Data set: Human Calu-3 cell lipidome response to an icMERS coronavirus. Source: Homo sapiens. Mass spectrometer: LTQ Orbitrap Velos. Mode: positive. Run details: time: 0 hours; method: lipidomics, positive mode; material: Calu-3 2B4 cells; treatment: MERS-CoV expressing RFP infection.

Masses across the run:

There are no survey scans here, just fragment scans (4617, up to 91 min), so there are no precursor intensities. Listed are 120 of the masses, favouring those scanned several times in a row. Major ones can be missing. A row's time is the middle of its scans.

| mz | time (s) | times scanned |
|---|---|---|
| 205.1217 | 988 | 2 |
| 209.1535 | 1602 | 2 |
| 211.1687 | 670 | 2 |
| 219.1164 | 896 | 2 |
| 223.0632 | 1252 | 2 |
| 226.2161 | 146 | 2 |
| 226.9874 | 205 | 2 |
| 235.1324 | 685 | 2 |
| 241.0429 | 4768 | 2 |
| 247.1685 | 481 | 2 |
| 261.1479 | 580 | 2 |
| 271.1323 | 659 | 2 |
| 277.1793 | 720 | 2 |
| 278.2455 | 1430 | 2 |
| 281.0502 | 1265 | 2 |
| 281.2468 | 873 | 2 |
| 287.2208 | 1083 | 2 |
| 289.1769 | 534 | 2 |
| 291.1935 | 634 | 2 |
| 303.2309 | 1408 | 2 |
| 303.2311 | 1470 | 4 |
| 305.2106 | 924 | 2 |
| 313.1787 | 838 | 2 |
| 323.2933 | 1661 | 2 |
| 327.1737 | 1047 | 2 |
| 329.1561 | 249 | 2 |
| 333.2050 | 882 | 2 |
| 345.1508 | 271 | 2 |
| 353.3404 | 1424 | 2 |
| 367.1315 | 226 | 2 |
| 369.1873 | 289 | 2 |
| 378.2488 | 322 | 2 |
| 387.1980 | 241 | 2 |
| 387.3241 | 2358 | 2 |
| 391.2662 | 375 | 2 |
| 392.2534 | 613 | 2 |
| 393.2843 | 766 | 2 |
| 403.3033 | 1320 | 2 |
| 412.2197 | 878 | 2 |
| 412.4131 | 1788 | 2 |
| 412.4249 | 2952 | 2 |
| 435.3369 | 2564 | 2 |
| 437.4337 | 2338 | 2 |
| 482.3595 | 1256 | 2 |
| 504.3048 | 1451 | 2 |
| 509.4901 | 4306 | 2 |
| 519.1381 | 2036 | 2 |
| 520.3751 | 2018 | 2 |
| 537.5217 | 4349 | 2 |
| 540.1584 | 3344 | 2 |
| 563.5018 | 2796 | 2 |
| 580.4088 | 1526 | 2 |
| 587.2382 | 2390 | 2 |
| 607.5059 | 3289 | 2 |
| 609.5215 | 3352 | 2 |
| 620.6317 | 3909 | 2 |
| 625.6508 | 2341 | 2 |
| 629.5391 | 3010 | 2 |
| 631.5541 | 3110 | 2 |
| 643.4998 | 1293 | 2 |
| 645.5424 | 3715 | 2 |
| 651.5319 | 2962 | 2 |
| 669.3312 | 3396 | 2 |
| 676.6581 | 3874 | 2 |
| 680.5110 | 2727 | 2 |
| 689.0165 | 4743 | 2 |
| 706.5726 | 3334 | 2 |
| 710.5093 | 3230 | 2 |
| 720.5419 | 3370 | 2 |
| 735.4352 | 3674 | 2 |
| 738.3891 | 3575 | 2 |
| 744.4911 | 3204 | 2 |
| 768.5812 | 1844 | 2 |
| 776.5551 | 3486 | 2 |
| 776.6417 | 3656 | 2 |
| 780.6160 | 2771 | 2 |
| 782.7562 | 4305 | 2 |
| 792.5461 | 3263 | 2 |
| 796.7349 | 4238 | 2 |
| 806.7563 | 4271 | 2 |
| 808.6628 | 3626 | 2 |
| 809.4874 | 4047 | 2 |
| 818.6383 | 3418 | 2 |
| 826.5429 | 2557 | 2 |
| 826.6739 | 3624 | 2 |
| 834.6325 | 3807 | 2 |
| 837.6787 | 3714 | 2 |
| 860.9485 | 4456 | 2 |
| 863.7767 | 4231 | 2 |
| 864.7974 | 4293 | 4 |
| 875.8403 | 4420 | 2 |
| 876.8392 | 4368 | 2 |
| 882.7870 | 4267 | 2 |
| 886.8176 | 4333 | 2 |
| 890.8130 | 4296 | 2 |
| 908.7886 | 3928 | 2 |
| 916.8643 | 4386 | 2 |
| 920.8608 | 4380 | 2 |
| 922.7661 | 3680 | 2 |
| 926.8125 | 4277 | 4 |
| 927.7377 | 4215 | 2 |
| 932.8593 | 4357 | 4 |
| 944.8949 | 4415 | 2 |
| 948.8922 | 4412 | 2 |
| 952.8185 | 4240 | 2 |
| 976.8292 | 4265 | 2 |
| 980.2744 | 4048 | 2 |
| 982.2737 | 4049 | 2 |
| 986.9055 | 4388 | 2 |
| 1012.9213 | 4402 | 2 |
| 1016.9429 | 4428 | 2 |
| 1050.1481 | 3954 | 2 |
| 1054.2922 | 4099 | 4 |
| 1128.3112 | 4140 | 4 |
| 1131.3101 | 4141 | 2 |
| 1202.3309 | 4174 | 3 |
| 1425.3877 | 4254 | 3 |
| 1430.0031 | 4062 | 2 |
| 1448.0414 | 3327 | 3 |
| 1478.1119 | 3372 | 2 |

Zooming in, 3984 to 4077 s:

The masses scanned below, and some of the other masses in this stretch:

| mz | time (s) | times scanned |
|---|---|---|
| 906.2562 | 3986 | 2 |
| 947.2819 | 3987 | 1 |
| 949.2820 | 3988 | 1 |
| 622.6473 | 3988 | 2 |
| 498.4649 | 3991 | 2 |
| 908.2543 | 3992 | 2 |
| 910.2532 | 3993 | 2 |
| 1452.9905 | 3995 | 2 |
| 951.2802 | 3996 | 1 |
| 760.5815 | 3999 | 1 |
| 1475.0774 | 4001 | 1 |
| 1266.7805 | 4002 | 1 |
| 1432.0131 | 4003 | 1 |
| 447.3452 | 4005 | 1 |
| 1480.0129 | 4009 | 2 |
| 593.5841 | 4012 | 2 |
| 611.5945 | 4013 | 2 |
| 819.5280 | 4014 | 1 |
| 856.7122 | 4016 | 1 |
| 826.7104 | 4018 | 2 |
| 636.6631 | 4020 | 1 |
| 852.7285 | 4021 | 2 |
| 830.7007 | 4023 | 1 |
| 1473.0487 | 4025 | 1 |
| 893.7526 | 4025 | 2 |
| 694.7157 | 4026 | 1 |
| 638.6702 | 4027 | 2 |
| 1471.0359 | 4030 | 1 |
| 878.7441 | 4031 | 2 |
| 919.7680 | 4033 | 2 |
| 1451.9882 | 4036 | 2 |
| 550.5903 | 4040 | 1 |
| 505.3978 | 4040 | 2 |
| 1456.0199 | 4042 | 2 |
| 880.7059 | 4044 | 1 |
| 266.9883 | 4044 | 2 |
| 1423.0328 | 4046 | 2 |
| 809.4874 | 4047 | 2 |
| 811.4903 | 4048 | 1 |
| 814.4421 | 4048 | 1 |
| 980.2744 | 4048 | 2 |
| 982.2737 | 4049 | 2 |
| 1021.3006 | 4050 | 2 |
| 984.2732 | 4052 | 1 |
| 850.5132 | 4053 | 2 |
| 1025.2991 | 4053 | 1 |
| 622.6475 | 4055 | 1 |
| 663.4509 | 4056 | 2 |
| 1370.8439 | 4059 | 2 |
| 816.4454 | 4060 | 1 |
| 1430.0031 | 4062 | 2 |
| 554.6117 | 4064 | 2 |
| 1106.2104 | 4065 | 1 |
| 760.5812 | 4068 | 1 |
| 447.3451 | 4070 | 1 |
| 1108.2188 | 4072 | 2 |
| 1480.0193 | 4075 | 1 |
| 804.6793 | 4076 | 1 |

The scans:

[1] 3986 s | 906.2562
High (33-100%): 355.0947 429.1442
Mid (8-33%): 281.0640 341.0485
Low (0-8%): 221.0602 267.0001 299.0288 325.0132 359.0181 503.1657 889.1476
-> Reads as siloxane background ion. This scan alone may not settle the call. Confidence 0.93.

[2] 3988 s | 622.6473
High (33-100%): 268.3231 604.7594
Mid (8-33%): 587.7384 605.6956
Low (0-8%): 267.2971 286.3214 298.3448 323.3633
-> The ion is C41H84NO2+. This scan alone may not settle the call. Much of the strong signal is not assigned to this ion.

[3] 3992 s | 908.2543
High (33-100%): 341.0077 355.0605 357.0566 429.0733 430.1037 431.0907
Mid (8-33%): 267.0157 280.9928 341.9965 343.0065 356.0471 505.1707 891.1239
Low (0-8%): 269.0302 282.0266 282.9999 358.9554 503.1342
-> Reads as siloxane background ion. This scan alone may not settle the call. Confidence 0.93.

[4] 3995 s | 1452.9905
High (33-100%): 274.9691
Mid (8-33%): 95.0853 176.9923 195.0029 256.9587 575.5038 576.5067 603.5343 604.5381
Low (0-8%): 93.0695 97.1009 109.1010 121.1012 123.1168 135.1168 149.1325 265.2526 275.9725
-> Tentatively the lipid CL 70:4 (C79H146O17P2, [M+Na]+). The selected precursor is its M+1 isotope peak. Confidence 0.53.

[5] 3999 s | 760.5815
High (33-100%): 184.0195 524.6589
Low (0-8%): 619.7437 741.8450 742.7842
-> The ion is C42H83NO8P+. This scan alone may not settle the call. Much of the strong signal is not assigned to this ion.

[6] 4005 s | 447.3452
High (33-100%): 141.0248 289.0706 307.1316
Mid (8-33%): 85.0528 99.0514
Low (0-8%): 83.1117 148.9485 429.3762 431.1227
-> Tentative composition C28H47O4+. This scan alone may not settle the call. Much of the strong signal is not assigned to this ion.

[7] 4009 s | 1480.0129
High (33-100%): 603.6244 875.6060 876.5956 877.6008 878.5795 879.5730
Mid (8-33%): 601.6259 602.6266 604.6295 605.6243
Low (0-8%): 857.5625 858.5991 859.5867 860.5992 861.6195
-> Tentative composition C81H148NaO17P2+. The selected precursor is its M+2 isotope peak.

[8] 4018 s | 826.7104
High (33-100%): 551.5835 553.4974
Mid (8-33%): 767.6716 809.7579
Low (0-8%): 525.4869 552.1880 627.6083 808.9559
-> The ion is C49H96NO8+. This scan alone may not settle the call.

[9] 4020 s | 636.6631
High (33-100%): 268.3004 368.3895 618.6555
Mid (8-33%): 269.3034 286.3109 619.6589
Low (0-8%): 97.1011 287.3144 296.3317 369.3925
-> [M+H]+ of C42H85NO2; a weak lead is N-[(2S,3R)-3-hydroxyoctadecan-2-yl]tetracosanamide, CCCCCCCCCCCCCCCCCCCCCCCC(=O)NC(C)C(O)CCCCCCCCCCCCCCC or something close to it. Confidence 0.51.
Fragment ions: 268.3004 = C18H38N+; 286.3109 = C18H40NO+; 296.3317 = C20H42N+; 368.3895 = C24H50NO+; 618.6555 = C42H84NO+ (H2O lost)

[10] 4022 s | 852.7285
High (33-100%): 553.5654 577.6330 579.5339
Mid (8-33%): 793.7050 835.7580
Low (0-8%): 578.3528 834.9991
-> Tentative composition C51H98NO8+. This scan alone may not settle the call.

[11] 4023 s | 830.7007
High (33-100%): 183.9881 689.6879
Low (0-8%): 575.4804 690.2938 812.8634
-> Tentative composition C48H97NO7P+. This scan alone may not settle the call.

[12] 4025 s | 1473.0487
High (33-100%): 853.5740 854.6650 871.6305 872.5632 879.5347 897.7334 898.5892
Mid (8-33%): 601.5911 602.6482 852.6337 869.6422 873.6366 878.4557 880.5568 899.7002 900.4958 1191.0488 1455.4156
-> Tentative composition C81H152NO17P2+. This scan alone may not settle the call. Much of the strong signal is not assigned to this ion.

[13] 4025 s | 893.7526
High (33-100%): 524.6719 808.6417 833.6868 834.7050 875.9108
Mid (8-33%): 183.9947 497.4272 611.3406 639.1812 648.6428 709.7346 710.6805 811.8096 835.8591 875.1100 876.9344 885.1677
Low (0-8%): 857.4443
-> Tentative composition C53H101N2O8+. Another ion of the same compound would help confirm this.

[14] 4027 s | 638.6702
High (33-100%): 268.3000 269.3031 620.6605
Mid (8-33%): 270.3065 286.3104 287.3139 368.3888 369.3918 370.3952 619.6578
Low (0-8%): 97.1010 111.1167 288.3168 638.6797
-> Tentative composition C42H86NO2+. The selected precursor is its M+2 isotope peak.

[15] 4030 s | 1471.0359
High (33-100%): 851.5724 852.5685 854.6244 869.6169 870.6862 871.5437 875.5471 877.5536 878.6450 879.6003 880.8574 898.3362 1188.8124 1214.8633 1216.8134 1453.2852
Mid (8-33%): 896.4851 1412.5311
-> Tentative composition C81H150NO17P2+. This scan alone may not settle the call. Much of the strong signal is not assigned to this ion.

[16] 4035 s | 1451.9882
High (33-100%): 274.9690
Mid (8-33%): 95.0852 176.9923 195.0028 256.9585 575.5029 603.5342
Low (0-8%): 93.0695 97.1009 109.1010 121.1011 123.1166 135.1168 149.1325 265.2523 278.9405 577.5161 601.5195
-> C79H146NaO17P2+; most likely C79H146O17P2 as [M+Na]+. No structure assigned. Confidence 0.76. Class: Glycerophospholipids.
Fragment ions: 95.0852 = C7H11+; 97.1009 = C7H13+; 109.1010 = C8H13+; 121.1011 = C9H13+; 135.1168 = C10H15+; 176.9923 = C3H7NaO5P+; 195.0028 = C3H9NaO6P+; 256.9585 = C3H8NaO8P2+; 265.2523 = C18H33O+; 274.9690 = C3H10NaO9P2+

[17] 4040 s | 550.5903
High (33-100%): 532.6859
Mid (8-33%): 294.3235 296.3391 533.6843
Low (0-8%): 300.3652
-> The ion is C37H76NO+. This scan alone may not settle the call.

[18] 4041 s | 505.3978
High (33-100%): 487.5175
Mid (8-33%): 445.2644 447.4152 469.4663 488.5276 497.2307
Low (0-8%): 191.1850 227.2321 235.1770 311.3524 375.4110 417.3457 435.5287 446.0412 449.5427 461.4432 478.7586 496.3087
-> Tentative composition C30H53N2O4+. This scan alone may not settle the call.

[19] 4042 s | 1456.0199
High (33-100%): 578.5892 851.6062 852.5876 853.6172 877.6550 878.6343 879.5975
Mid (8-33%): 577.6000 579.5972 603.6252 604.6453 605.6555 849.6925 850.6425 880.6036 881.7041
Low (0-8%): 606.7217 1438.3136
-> Tentative composition C81H149O17P2+. Another ion of the same compound would help confirm this. Much of the strong signal is not assigned to this ion.

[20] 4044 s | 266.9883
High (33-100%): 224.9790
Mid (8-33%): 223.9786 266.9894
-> Reads as inorganic or metal-containing ion. Confidence 0.80.

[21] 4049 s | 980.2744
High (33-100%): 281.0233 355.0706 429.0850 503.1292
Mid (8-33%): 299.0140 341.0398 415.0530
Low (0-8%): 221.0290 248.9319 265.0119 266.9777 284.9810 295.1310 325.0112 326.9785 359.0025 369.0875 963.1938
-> Reads as siloxane background ion. This scan alone may not settle the call. Confidence 0.93.

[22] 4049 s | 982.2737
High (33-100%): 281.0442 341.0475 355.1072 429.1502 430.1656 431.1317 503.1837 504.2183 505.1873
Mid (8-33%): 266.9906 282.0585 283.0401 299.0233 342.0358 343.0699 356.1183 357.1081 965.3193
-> Reads as siloxane background ion. This scan alone may not settle the call. Confidence 0.93.

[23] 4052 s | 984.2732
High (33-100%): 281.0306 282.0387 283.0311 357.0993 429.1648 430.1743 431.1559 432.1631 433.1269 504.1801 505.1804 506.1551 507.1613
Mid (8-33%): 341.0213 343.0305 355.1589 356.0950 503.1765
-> Reads as siloxane background ion. This scan alone may not settle the call. Confidence 0.93.

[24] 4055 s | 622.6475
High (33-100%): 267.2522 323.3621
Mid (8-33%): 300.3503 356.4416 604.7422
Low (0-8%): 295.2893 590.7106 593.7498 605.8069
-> Tentative composition C41H84NO2+. This scan alone may not settle the call. Much of the strong signal is not assigned to this ion.

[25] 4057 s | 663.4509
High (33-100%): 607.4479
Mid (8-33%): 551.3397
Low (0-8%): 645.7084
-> The ion is C42H64O4P+. This scan alone may not settle the call. Much of the strong signal is not assigned to this ion.

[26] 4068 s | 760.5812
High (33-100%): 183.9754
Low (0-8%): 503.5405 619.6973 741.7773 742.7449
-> The ion is C42H83NO8P+. This scan alone may not settle the call.

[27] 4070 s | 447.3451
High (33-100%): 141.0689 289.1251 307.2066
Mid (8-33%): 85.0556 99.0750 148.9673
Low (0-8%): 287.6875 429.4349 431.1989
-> Tentative composition C28H47O4+. This scan alone may not settle the call. Much of the strong signal is not assigned to this ion.

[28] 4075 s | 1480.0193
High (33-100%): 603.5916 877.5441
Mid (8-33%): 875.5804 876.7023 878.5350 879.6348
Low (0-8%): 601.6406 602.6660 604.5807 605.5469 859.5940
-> Tentative composition C81H150NaO17P2+. This scan alone may not settle the call. Much of the strong signal is not assigned to this ion.

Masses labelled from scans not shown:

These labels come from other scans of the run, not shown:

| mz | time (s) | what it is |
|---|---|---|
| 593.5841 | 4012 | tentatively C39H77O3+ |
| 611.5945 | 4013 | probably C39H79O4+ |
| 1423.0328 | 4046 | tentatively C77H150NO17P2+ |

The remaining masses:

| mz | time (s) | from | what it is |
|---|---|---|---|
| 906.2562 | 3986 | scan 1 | probably a siloxane background ion |
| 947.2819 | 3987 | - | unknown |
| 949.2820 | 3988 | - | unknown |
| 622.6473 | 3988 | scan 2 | probably C41H84NO2+ (the spectrum may be mixed) |
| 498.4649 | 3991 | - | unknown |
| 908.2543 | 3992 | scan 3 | probably a siloxane background ion |
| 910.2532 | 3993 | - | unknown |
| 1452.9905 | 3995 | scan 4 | perhaps an isotope peak of C79H146NaO17P2+ |
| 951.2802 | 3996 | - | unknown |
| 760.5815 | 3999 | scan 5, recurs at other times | probably C42H83NO8P+ (the spectrum may be mixed) (perhaps background, or a peak's tail) |
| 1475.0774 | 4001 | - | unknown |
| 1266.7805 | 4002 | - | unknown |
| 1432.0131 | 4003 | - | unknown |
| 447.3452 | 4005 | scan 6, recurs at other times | tentatively C28H47O4+ (the spectrum may be mixed) (perhaps background, or a peak's tail) |
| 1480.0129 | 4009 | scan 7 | perhaps an isotope peak of C81H148NaO17P2+ |
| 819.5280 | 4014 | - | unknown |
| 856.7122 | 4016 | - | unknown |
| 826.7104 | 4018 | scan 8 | probably C49H96NO8+ |
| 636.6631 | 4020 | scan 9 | tentatively N-[(2S,3R)-3-hydroxyoctadecan-2-yl]tetracosanamide or an isomer, C42H85NO2 [M+H]+ |
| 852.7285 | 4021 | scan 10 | tentatively C51H98NO8+ |
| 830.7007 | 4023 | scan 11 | tentatively C48H97NO7P+ |
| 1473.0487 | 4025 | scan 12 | tentatively C81H152NO17P2+ (the spectrum may be mixed) |
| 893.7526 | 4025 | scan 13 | tentatively C53H101N2O8+ |
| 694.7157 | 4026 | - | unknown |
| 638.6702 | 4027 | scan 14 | perhaps an isotope peak of C42H86NO2+ |
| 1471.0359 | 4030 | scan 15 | tentatively C81H150NO17P2+ (the spectrum may be mixed) |
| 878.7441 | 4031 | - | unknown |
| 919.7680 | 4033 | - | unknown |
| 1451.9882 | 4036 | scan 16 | probably C79H146O17P2 [M+Na]+ |
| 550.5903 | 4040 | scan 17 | probably C37H76NO+ |
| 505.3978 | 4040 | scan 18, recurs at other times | tentatively C30H53N2O4+ (perhaps background, or a peak's tail) |
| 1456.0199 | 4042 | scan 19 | tentatively C81H149O17P2+ (the spectrum may be mixed) |
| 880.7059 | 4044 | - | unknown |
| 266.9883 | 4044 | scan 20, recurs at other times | probably an inorganic or metal-containing ion (perhaps background, or a peak's tail) |
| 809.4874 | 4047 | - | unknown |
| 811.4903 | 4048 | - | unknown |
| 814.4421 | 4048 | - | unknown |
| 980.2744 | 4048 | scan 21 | probably a siloxane background ion |
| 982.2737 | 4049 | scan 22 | probably a siloxane background ion |
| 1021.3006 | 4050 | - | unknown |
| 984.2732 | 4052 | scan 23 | probably a siloxane background ion |
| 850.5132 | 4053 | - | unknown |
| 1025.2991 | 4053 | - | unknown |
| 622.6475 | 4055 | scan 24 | tentatively C41H84NO2+ (the spectrum may be mixed) |
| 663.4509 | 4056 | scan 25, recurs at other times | probably C42H64O4P+ (the spectrum may be mixed) (perhaps background, or a peak's tail) |
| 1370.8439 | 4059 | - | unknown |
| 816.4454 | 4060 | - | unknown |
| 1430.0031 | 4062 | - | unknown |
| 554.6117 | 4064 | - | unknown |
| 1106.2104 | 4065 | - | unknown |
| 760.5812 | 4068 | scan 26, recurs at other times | probably C42H83NO8P+ (perhaps background, or a peak's tail) |
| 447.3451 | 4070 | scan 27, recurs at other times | tentatively C28H47O4+ (the spectrum may be mixed) (perhaps background, or a peak's tail) |
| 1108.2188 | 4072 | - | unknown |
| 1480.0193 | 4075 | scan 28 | tentatively C81H150NaO17P2+ (the spectrum may be mixed) |
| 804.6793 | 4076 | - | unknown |